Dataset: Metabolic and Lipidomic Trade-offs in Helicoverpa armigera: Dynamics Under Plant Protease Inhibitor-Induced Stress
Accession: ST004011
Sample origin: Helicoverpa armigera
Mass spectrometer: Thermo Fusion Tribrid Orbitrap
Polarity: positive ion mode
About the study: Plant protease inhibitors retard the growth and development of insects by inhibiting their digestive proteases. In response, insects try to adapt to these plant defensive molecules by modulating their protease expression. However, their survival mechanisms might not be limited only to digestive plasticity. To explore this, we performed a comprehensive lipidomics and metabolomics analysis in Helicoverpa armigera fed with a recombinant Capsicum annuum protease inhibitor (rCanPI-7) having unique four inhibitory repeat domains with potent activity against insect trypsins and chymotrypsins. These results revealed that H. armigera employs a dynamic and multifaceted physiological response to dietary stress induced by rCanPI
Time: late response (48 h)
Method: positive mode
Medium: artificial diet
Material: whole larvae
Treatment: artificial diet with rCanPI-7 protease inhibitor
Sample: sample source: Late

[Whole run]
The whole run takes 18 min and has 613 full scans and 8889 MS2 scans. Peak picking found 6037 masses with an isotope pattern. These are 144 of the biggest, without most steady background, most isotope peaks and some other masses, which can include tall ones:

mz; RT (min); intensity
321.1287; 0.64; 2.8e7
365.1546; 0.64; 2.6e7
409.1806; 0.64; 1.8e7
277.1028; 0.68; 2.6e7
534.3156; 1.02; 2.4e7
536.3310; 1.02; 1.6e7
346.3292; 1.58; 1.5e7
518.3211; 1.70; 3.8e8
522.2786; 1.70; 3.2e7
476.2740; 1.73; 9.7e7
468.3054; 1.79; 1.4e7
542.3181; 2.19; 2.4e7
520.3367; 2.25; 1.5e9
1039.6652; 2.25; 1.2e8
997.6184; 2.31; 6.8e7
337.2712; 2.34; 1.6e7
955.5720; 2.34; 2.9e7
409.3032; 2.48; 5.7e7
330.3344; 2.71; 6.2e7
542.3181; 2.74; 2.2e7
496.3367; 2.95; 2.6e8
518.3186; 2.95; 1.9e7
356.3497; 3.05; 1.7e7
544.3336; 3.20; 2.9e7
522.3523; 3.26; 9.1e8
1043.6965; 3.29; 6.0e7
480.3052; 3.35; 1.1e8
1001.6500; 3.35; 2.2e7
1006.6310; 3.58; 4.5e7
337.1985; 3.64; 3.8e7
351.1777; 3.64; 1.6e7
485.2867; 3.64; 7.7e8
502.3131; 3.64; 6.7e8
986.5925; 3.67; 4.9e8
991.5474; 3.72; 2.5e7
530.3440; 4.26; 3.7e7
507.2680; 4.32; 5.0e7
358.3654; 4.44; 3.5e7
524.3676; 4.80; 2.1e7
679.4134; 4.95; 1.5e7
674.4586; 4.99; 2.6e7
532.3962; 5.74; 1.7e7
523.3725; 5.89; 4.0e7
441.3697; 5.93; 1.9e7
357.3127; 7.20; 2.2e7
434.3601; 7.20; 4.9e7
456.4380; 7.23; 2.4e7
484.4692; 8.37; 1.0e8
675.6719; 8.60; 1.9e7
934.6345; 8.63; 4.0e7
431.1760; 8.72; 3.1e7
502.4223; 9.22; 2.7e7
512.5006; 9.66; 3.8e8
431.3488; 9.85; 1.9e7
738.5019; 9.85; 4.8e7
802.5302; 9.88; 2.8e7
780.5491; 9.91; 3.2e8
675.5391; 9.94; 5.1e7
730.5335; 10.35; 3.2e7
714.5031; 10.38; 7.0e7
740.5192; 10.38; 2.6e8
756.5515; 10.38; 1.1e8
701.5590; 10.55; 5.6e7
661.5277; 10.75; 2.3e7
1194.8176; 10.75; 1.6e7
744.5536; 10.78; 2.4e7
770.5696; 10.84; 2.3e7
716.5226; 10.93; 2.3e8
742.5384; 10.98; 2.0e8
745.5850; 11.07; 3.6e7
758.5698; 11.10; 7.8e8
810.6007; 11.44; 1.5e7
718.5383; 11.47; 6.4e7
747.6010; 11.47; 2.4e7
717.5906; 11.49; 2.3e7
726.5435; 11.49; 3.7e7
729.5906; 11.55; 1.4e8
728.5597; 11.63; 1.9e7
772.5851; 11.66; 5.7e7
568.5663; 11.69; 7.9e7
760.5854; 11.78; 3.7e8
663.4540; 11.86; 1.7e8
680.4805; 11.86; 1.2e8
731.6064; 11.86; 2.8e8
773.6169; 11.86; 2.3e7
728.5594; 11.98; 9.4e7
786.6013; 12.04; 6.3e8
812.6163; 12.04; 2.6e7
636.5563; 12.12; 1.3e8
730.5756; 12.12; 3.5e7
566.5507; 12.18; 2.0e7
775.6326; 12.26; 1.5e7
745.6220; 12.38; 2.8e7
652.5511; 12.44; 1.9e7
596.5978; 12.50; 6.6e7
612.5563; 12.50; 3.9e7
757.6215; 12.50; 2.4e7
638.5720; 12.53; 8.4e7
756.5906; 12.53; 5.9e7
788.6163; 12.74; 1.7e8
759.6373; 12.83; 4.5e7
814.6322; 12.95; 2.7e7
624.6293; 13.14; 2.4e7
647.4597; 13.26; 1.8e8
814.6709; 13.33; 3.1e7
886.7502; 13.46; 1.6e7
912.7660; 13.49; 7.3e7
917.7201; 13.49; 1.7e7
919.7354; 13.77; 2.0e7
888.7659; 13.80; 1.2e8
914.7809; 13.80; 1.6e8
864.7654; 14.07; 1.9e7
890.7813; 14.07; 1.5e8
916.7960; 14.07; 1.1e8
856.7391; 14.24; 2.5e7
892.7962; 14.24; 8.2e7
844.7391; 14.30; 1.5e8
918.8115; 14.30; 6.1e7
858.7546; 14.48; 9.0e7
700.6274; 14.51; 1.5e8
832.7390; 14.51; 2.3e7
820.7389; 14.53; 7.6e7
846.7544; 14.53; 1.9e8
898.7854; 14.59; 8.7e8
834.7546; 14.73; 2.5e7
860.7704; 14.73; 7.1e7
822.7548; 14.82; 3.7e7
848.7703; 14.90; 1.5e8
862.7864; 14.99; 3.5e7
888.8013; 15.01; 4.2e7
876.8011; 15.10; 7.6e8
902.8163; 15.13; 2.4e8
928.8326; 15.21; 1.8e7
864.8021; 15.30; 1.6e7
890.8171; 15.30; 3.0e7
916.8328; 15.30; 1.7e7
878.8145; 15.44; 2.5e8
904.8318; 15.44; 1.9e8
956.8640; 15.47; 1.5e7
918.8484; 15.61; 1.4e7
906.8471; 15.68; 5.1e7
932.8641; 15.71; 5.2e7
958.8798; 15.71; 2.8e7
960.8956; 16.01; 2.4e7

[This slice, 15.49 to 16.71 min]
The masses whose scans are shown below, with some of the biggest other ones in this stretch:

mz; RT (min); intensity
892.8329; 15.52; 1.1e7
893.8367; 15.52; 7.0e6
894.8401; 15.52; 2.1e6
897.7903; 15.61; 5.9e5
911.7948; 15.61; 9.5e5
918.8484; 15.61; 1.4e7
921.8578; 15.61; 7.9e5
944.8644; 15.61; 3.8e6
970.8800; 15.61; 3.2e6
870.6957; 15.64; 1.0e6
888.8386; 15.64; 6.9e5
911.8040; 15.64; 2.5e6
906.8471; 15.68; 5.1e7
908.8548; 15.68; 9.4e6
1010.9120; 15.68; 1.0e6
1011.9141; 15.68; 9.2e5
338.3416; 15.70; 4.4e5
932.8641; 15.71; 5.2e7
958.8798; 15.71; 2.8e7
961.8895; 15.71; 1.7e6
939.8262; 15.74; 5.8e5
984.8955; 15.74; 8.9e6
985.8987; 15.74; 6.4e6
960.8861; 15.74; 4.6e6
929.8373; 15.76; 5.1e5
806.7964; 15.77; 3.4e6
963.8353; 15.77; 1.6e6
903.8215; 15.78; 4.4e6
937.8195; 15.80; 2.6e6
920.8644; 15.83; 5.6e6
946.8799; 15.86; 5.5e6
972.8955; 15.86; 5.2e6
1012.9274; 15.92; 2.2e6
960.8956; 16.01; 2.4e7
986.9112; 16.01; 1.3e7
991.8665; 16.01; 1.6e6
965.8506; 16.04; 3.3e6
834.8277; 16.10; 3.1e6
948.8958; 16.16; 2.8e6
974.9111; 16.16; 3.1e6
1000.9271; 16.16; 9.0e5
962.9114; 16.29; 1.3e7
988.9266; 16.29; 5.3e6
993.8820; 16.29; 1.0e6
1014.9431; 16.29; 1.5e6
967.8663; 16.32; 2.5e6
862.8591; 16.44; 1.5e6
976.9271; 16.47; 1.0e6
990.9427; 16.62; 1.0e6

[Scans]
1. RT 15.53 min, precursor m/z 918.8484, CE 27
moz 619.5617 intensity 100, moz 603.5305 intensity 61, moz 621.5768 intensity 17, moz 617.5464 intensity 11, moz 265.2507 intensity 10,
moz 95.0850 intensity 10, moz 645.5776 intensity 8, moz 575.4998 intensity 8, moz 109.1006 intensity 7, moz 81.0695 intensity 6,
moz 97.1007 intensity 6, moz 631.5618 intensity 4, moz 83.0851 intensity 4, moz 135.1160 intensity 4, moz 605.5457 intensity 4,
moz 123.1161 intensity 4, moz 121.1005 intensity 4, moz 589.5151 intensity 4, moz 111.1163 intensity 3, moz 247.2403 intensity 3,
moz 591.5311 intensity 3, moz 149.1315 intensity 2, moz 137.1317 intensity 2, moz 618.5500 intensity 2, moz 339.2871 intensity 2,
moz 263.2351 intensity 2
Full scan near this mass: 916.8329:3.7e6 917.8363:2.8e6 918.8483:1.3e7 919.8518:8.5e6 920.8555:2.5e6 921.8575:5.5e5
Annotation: [M+NH4]+ of TG 55:2, C58H108O6 (rule-based lipid annotation). Only the total of carbons and double bonds is known.
Fragment ions:
- 81.0695 = C6H9+
- 83.0851 = C6H11+
- 95.0850 = C7H11+
- 97.1007 = C7H13+
- 109.1006 = C8H13+
- 121.1005 = C9H13+
- 123.1161 = C9H15+
- 135.1160 = C10H15+
- 265.2507 = C18H33O+
- 575.4998 = C37H67O4+
- 589.5151 = C38H69O4+
- 603.5305 = C39H71O4+
- 605.5457 = C39H73O4+
- 617.5464 = C40H73O4+
- 619.5617 = C40H75O4+
- 621.5768 = C40H77O4+
- 631.5618 = C41H75O4+
- 645.5776 = C42H77O4+

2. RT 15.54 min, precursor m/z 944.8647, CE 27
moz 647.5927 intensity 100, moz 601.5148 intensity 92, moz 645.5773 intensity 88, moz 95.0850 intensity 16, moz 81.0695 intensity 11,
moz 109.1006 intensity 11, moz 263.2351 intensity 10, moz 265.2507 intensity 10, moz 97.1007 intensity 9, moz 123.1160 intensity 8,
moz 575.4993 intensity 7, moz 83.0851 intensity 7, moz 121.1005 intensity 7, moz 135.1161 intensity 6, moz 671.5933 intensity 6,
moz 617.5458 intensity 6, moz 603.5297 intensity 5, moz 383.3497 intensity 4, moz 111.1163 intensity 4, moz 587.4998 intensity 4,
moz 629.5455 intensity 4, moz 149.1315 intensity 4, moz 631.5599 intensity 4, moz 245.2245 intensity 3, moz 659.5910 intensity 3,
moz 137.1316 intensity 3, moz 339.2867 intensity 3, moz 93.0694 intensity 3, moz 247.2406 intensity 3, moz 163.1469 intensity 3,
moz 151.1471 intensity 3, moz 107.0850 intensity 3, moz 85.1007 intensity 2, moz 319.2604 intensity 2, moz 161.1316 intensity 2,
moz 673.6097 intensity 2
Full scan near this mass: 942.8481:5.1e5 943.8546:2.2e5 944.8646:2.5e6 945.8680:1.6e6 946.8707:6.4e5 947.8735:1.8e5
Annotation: triacylglycerol; TG 57:3; C60H110O6; [M+NH4]+. Sum composition; the individual chains are not resolved.
Fragment ions:
- 81.0695 = C6H9+
- 83.0851 = C6H11+
- 95.0850 = C7H11+
- 97.1007 = C7H13+
- 109.1006 = C8H13+
- 111.1163 = C8H15+
- 121.1005 = C9H13+
- 123.1160 = C9H15+
- 135.1161 = C10H15+
- 149.1315 = C11H17+
- 263.2351 = C18H31O+
- 265.2507 = C18H33O+
- 383.3497 = C24H47O3+
- 575.4993 = C37H67O4+
- 587.4998 = C38H67O4+
- 601.5148 = C39H69O4+
- 603.5297 = C39H71O4+
- 617.5458 = C40H73O4+
- 629.5455 = C41H73O4+
- 645.5773 = C42H77O4+
- 647.5927 = C42H79O4+
- 671.5933 = C44H79O4+

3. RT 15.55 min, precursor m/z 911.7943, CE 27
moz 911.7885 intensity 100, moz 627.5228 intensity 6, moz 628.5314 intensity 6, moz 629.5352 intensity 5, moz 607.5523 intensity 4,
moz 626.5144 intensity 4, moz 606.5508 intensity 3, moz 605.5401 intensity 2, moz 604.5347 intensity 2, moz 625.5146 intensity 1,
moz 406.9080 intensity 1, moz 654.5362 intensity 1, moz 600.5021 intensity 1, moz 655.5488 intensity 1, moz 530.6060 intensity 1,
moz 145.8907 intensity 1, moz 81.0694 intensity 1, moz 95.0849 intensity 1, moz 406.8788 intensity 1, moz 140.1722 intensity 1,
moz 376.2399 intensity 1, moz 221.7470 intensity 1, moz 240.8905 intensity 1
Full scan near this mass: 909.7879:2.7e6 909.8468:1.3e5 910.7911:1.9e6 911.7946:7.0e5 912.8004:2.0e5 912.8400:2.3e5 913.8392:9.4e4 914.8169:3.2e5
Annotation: Tentative composition C57H106NaO6+. The selected precursor is its M+2 isotope peak.

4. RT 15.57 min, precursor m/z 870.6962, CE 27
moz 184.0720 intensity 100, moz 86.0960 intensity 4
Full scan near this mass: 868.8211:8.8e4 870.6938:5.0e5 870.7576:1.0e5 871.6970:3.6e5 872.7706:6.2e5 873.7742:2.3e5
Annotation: C50H97NO8P+; most likely C50H96NO8P as [M+H]+. No structure assigned. Confidence 0.98.
Fragment ions:
- 184.0720 = C5H15NO4P+

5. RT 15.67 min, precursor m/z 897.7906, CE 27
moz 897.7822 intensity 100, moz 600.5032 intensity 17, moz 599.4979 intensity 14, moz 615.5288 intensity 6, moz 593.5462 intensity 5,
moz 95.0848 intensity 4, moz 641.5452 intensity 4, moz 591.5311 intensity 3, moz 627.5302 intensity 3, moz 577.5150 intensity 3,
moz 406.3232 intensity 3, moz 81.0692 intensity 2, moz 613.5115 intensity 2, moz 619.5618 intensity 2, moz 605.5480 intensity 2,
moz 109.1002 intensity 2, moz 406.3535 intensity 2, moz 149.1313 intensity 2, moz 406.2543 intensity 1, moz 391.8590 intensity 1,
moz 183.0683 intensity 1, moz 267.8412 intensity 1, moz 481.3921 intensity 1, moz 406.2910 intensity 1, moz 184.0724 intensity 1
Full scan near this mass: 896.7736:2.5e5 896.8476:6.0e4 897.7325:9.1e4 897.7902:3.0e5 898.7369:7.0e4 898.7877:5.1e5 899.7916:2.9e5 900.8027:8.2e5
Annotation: By mass alone: 149.1313 C11H17+, 109.1002 C8H13+, 95.0848 C7H11+, 81.0692 C6H9+. No confident formula. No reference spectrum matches.

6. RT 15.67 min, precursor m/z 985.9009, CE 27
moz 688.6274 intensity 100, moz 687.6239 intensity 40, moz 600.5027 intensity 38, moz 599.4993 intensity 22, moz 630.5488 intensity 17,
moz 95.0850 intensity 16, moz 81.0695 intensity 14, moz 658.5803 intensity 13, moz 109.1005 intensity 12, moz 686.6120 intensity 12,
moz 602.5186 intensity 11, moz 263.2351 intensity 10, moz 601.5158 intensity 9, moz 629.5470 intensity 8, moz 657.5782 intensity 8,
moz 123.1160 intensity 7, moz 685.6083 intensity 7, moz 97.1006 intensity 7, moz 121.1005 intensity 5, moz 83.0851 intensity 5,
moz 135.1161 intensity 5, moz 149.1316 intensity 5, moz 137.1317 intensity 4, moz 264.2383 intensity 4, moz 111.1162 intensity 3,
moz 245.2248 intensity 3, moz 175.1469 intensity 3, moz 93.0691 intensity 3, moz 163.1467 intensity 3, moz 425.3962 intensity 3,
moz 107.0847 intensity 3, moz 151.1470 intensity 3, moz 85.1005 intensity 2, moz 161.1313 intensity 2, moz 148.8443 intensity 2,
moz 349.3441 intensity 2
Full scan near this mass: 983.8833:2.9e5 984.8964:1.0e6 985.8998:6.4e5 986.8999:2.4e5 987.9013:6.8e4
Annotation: Composition C63H118NO6+; not identified further. The selected precursor is its M+1 isotope peak.

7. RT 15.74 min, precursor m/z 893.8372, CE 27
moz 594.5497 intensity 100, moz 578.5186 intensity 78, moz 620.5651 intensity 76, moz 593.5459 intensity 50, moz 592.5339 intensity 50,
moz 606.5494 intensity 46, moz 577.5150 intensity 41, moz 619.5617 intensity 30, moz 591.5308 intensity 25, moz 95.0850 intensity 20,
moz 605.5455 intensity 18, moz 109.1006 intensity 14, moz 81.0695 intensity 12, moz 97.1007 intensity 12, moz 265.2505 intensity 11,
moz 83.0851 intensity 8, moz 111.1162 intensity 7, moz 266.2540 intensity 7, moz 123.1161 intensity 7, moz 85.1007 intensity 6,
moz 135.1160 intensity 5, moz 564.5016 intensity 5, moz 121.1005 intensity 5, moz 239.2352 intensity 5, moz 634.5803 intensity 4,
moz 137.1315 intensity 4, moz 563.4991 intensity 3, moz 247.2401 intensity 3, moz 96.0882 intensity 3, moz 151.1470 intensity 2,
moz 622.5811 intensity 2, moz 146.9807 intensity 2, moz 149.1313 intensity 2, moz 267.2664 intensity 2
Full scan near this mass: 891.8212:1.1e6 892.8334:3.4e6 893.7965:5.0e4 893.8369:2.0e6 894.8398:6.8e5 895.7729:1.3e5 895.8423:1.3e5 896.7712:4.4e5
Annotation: Composition C56H110NO6+; not identified further. The selected precursor is its M+1 isotope peak.

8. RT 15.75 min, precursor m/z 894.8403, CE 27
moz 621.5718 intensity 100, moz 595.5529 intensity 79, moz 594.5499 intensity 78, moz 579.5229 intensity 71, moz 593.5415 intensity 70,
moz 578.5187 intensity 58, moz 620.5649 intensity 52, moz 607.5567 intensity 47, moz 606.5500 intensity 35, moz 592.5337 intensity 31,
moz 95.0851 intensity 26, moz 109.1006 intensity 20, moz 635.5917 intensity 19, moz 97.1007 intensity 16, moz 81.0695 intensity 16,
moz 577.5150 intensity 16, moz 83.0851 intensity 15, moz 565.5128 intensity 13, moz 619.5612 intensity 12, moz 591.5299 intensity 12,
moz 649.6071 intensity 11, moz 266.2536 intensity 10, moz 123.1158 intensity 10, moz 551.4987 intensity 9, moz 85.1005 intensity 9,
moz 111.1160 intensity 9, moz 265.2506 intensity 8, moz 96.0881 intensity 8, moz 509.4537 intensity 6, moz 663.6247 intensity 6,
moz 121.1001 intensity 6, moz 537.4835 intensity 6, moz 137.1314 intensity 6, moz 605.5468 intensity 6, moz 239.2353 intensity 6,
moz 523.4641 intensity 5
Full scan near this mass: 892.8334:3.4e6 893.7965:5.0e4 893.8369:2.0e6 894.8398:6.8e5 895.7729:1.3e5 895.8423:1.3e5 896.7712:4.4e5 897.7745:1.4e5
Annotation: Composition C56H110NO6+; not identified further. The selected precursor is its M+2 isotope peak.

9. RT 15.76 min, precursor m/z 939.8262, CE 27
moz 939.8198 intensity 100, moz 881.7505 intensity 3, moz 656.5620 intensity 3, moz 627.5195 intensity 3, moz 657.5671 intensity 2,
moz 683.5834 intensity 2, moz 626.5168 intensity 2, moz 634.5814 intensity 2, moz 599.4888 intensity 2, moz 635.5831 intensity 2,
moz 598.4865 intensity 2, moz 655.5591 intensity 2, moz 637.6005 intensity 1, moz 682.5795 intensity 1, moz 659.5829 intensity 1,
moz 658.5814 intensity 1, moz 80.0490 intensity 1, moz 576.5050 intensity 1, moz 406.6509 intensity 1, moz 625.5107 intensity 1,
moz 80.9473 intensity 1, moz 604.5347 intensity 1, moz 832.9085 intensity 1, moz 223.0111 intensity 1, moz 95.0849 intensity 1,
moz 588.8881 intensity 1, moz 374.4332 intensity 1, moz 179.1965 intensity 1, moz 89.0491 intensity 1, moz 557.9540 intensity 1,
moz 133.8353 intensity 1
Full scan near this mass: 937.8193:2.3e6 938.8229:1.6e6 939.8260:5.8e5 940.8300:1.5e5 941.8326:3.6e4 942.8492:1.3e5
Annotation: Tentative composition C59H110NaO6+. The selected precursor is its M+2 isotope peak.

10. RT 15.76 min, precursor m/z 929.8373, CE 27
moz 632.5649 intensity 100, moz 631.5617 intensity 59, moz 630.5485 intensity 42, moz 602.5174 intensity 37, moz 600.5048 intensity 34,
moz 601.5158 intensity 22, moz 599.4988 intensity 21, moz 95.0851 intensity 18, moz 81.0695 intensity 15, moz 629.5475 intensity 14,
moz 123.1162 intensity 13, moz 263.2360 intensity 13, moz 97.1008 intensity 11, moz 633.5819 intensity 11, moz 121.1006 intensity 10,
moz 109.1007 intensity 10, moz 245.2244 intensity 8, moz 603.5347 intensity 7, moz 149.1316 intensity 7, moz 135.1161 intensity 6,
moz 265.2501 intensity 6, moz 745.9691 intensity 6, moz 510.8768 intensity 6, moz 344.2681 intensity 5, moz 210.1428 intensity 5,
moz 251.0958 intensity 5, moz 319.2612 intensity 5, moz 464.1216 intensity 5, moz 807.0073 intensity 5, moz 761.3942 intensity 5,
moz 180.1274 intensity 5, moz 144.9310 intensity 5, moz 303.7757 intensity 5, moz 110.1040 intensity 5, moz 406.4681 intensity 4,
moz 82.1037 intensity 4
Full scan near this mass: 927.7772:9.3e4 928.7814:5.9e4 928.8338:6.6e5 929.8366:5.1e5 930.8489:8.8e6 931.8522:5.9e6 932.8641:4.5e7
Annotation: Composition C59H110NO6+; not identified further. Confidence 0.98. Class: Glycerolipids. The selected precursor is its M+1 isotope peak.

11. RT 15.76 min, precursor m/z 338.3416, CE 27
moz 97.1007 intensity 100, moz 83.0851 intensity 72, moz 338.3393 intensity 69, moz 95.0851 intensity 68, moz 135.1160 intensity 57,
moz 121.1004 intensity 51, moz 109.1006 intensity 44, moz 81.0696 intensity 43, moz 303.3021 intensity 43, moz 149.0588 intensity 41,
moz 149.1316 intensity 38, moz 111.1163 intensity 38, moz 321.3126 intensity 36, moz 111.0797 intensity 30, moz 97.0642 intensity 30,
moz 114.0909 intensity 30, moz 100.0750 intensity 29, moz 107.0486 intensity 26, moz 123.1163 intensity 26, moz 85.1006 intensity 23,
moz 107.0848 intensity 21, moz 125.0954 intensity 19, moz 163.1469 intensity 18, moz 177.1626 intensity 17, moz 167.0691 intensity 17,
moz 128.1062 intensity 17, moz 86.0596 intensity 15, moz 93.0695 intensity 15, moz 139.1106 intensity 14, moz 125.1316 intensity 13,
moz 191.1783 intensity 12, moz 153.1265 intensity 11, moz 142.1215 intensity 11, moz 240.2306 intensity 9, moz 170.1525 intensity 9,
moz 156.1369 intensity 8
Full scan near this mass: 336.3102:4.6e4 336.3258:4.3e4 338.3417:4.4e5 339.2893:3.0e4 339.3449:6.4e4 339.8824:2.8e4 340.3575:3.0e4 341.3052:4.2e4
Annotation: C22H44NO+; most likely C22H43NO as [M+H]+. No structure assigned. Confidence 0.97.
Fragment ions:
- 81.0696 = C6H9+
- 83.0851 = C6H11+
- 85.1006 = C6H13+
- 86.0596 = C4H8NO+
- 93.0695 = C7H9+
- 95.0851 = C7H11+
- 97.0642 = C6H9O+
- 97.1007 = C7H13+
- 100.0750 = C5H10NO+
- 107.0848 = C8H11+
- 109.1006 = C8H13+
- 111.0797 = C7H11O+
- 111.1163 = C8H15+
- 114.0909 = C6H12NO+
- 121.1004 = C9H13+
- 123.1163 = C9H15+
- 125.0954 = C8H13O+
- 125.1316 = C9H17+
- 128.1062 = C7H14NO+
- 135.1160 = C10H15+
- 139.1106 = C9H15O+
- 142.1215 = C8H16NO+
- 149.1316 = C11H17+
- 153.1265 = C10H17O+
- 156.1369 = C9H18NO+
- 163.1469 = C12H19+
- 170.1525 = C10H20NO+
- 177.1626 = C13H21+
- 240.2306 = C15H30NO+
- 303.3021 = C22H39+
- 321.3126 = C22H41O+
- 338.3393 = C22H44NO+ (precursor)

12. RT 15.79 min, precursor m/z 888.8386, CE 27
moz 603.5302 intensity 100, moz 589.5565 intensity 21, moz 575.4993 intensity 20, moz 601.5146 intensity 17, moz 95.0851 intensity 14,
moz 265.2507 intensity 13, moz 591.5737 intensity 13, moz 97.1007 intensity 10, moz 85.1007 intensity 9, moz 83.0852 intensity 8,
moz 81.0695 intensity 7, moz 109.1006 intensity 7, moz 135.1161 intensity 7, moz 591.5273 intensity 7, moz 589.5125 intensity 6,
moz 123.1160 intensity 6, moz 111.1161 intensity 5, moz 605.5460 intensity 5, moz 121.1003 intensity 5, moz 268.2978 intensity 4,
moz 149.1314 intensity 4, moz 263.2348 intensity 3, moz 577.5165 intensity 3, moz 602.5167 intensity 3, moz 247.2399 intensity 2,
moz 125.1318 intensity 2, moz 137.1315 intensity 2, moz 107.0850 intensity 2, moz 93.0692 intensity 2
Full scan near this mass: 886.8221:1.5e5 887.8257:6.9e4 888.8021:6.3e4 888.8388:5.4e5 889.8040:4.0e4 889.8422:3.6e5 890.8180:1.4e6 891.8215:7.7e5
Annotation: Tentative composition C57H110NO5+.
Fragment ions:
- 81.0695 = C6H9+
- 83.0852 = C6H11+
- 85.1007 = C6H13+
- 95.0851 = C7H11+
- 97.1007 = C7H13+
- 109.1006 = C8H13+
- 111.1161 = C8H15+
- 121.1003 = C9H13+
- 123.1160 = C9H15+
- 135.1161 = C10H15+
- 149.1314 = C11H17+
- 265.2507 = C18H33O+
- 268.2978 = C18H38N+
- 575.4993 = C37H67O4+
- 589.5125 = C38H69O4+
- 603.5302 = C39H71O4+
- 605.5460 = C39H73O4+

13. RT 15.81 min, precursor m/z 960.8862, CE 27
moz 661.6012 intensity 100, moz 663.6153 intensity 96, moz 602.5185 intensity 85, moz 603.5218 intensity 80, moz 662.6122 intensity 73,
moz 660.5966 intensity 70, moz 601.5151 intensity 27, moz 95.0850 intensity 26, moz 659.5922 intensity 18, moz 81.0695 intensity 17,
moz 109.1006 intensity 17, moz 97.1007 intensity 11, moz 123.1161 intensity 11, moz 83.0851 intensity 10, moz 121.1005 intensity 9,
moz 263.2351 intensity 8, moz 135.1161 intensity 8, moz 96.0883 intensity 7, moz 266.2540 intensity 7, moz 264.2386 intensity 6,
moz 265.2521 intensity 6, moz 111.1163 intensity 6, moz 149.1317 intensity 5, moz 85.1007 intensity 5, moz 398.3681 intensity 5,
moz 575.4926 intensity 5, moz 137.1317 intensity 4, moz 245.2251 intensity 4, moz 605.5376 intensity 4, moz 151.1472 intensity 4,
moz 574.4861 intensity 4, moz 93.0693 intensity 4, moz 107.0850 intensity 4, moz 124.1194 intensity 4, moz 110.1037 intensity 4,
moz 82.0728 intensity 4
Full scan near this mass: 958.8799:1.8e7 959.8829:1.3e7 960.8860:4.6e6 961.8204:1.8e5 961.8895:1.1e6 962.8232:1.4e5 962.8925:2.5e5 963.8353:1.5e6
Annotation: Tentative composition C61H116NO6+. The selected precursor is its M+2 isotope peak.

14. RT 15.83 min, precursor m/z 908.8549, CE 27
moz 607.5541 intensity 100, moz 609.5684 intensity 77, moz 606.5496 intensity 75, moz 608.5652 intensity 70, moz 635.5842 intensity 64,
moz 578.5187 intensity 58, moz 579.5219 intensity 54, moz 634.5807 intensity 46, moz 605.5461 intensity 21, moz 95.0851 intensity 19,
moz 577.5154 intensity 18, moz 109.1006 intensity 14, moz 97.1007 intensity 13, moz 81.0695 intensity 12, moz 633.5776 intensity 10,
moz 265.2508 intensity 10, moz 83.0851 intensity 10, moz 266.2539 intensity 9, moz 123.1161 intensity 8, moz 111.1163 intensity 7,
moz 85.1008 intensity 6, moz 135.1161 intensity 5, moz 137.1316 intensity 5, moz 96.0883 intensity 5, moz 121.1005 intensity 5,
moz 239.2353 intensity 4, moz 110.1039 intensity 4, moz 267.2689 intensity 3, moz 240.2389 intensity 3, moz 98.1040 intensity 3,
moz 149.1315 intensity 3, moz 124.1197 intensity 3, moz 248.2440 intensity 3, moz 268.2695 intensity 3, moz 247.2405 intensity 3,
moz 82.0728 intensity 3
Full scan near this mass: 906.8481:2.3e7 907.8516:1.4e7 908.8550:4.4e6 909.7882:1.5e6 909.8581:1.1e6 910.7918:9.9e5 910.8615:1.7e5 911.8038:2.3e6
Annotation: Composition C57H112NO6+; not identified further. The selected precursor is its M+2 isotope peak.

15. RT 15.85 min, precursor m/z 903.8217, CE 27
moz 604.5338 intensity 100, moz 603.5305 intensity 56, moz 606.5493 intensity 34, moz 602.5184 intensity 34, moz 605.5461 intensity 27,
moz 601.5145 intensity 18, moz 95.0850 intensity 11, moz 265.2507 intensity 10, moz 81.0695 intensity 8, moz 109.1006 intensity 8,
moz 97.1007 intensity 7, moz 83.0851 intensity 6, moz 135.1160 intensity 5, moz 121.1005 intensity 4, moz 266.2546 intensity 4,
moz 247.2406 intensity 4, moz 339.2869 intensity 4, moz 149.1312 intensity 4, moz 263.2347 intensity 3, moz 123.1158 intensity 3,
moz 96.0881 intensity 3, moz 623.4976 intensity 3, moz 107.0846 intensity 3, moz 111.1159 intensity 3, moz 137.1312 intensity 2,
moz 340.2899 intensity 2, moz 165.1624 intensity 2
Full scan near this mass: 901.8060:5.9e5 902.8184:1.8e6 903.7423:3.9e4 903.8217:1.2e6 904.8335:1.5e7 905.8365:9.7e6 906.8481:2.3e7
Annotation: Composition C57H108NO6+; not identified further. The selected precursor is its M+1 isotope peak.

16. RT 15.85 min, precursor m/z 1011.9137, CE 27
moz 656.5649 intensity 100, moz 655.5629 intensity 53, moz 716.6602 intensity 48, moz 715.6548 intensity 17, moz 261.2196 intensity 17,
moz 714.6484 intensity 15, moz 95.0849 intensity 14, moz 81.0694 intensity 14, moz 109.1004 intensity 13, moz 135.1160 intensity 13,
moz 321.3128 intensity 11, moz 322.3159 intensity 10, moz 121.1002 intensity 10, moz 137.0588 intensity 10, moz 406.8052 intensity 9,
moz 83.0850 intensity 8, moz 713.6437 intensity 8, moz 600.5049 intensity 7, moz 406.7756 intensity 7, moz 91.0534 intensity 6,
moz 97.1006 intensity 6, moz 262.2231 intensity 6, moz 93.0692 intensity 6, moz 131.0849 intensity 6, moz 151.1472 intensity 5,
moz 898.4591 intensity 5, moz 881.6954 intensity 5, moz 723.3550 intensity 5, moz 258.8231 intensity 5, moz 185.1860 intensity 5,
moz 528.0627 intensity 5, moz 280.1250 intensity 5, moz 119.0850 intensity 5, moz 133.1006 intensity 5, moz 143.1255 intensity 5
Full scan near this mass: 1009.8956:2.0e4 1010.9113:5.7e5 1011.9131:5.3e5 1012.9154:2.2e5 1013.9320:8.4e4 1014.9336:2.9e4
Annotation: Composition C65H120NO6+; not identified further. Confidence 0.96. Class: Glycerolipids. The selected precursor is its M+1 isotope peak.

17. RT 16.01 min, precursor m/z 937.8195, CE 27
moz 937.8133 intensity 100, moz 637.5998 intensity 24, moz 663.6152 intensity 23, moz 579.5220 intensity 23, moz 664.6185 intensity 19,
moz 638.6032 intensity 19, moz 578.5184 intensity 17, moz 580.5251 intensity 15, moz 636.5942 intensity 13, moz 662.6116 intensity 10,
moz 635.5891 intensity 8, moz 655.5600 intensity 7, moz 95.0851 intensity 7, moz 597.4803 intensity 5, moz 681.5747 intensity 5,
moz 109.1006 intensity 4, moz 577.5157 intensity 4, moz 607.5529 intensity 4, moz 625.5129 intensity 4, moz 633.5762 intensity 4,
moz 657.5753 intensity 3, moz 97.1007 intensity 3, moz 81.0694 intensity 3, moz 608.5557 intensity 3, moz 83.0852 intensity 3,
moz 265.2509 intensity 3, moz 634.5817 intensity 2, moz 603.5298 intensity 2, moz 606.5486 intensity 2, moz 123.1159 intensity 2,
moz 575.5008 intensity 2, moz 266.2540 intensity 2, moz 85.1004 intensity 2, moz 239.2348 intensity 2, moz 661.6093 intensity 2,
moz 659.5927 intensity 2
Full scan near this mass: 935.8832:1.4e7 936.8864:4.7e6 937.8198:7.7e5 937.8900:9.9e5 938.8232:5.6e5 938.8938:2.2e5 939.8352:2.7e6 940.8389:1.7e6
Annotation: Tentative composition C59H110NaO6+. The spectrum may be mixed.

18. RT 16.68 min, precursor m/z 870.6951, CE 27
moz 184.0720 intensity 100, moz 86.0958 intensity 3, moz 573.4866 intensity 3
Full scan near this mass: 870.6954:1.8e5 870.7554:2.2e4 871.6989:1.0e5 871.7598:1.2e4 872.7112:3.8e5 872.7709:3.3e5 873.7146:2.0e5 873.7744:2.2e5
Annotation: Lipid: PC 42:2 (C50H96NO8P, [M+H]+). Sum composition; the individual chains are not resolved.
Fragment ions:
- 184.0720 = C5H15NO4P+

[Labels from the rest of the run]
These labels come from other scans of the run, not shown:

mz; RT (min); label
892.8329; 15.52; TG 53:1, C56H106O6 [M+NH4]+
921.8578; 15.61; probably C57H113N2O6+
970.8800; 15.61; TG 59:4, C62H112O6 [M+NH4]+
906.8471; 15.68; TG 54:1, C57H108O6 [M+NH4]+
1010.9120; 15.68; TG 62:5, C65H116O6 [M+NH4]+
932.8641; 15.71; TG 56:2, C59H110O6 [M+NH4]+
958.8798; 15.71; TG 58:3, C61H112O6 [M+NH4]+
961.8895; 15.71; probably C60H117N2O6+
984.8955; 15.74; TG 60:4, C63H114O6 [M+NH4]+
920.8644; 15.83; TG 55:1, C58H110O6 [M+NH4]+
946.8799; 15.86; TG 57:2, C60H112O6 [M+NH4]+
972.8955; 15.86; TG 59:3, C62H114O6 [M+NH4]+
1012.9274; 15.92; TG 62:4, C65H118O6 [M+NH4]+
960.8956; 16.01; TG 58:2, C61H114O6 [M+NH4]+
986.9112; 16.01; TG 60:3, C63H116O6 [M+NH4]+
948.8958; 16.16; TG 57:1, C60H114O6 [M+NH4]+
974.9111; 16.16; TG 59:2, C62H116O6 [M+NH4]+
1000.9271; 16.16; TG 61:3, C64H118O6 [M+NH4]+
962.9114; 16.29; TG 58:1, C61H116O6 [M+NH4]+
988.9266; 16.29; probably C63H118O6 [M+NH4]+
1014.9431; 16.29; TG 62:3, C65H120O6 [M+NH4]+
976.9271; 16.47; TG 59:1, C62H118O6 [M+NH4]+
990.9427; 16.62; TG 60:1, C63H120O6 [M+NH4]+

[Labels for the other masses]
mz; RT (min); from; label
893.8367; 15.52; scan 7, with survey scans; probably an isotope peak of 892.8329
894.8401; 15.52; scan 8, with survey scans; probably an isotope peak of 892.8329
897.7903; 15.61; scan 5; unlabelled
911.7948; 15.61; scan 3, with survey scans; probably an isotope peak of 909.7879
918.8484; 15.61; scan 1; TG 55:2, C58H108O6 [M+NH4]+
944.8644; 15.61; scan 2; TG 57:3, C60H110O6 [M+NH4]+
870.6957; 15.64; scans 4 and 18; PC 42:2, C50H96NO8P [M+H]+
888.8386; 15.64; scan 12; tentatively C57H110NO5+
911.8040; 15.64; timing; probably [M+Na]+ of the molecule that gives 906.8471 (TG 54:1)
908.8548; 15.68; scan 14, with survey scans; probably an isotope peak of 906.8471
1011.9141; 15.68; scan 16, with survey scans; probably an isotope peak of 1010.9120
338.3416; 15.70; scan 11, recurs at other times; probably C22H43NO [M+H]+ (perhaps background, or a peak's tail)
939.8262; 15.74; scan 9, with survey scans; probably an isotope peak of 937.8195
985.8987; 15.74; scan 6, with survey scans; probably an isotope peak of 984.8955
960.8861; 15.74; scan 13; perhaps an isotope peak of C61H116NO6+
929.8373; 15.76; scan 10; perhaps an isotope peak of C59H110NO6+
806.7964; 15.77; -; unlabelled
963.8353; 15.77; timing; probably [M+Na]+ of the molecule that gives 958.8798 (TG 58:3)
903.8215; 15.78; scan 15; perhaps an isotope peak of C57H108NO6+
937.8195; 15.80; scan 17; tentatively C59H110NaO6+ (the spectrum may be mixed)
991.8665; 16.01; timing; probably [M+Na]+ of the molecule that gives 986.9112 (TG 60:3)
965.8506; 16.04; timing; probably [M+Na]+ of the molecule that gives 960.8956 (TG 58:2)
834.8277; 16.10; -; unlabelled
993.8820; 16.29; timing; probably [M+Na]+ of the molecule that gives 988.9266 (C63H118O6)
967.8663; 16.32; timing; probably [M+Na]+ of the molecule that gives 962.9114 (TG 58:1)
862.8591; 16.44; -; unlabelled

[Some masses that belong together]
- At 15.68 min, 2 masses probably come from one molecule, TG 54:1 (C57H108O6): 906.8471 [M+NH4]+ and 911.8040 [M+Na]+.
- At 15.71 min, 2 masses probably come from one molecule, TG 58:3 (C61H112O6): 958.8798 [M+NH4]+ and 963.8353 [M+Na]+.
- At 16.01 min, 2 masses probably come from one molecule, TG 58:2 (C61H114O6): 960.8956 [M+NH4]+ and 965.8506 [M+Na]+.
- At 16.01 min, 2 masses probably come from one molecule, TG 60:3 (C63H116O6): 986.9112 [M+NH4]+ and 991.8665 [M+Na]+.
- At 16.29 min, 2 masses probably come from one molecule, TG 58:1 (C61H116O6): 962.9114 [M+NH4]+ and 967.8663 [M+Na]+.
- At 16.29 min, 2 masses probably come from one molecule, C63H118O6: 988.9266 [M+NH4]+ and 993.8820 [M+Na]+.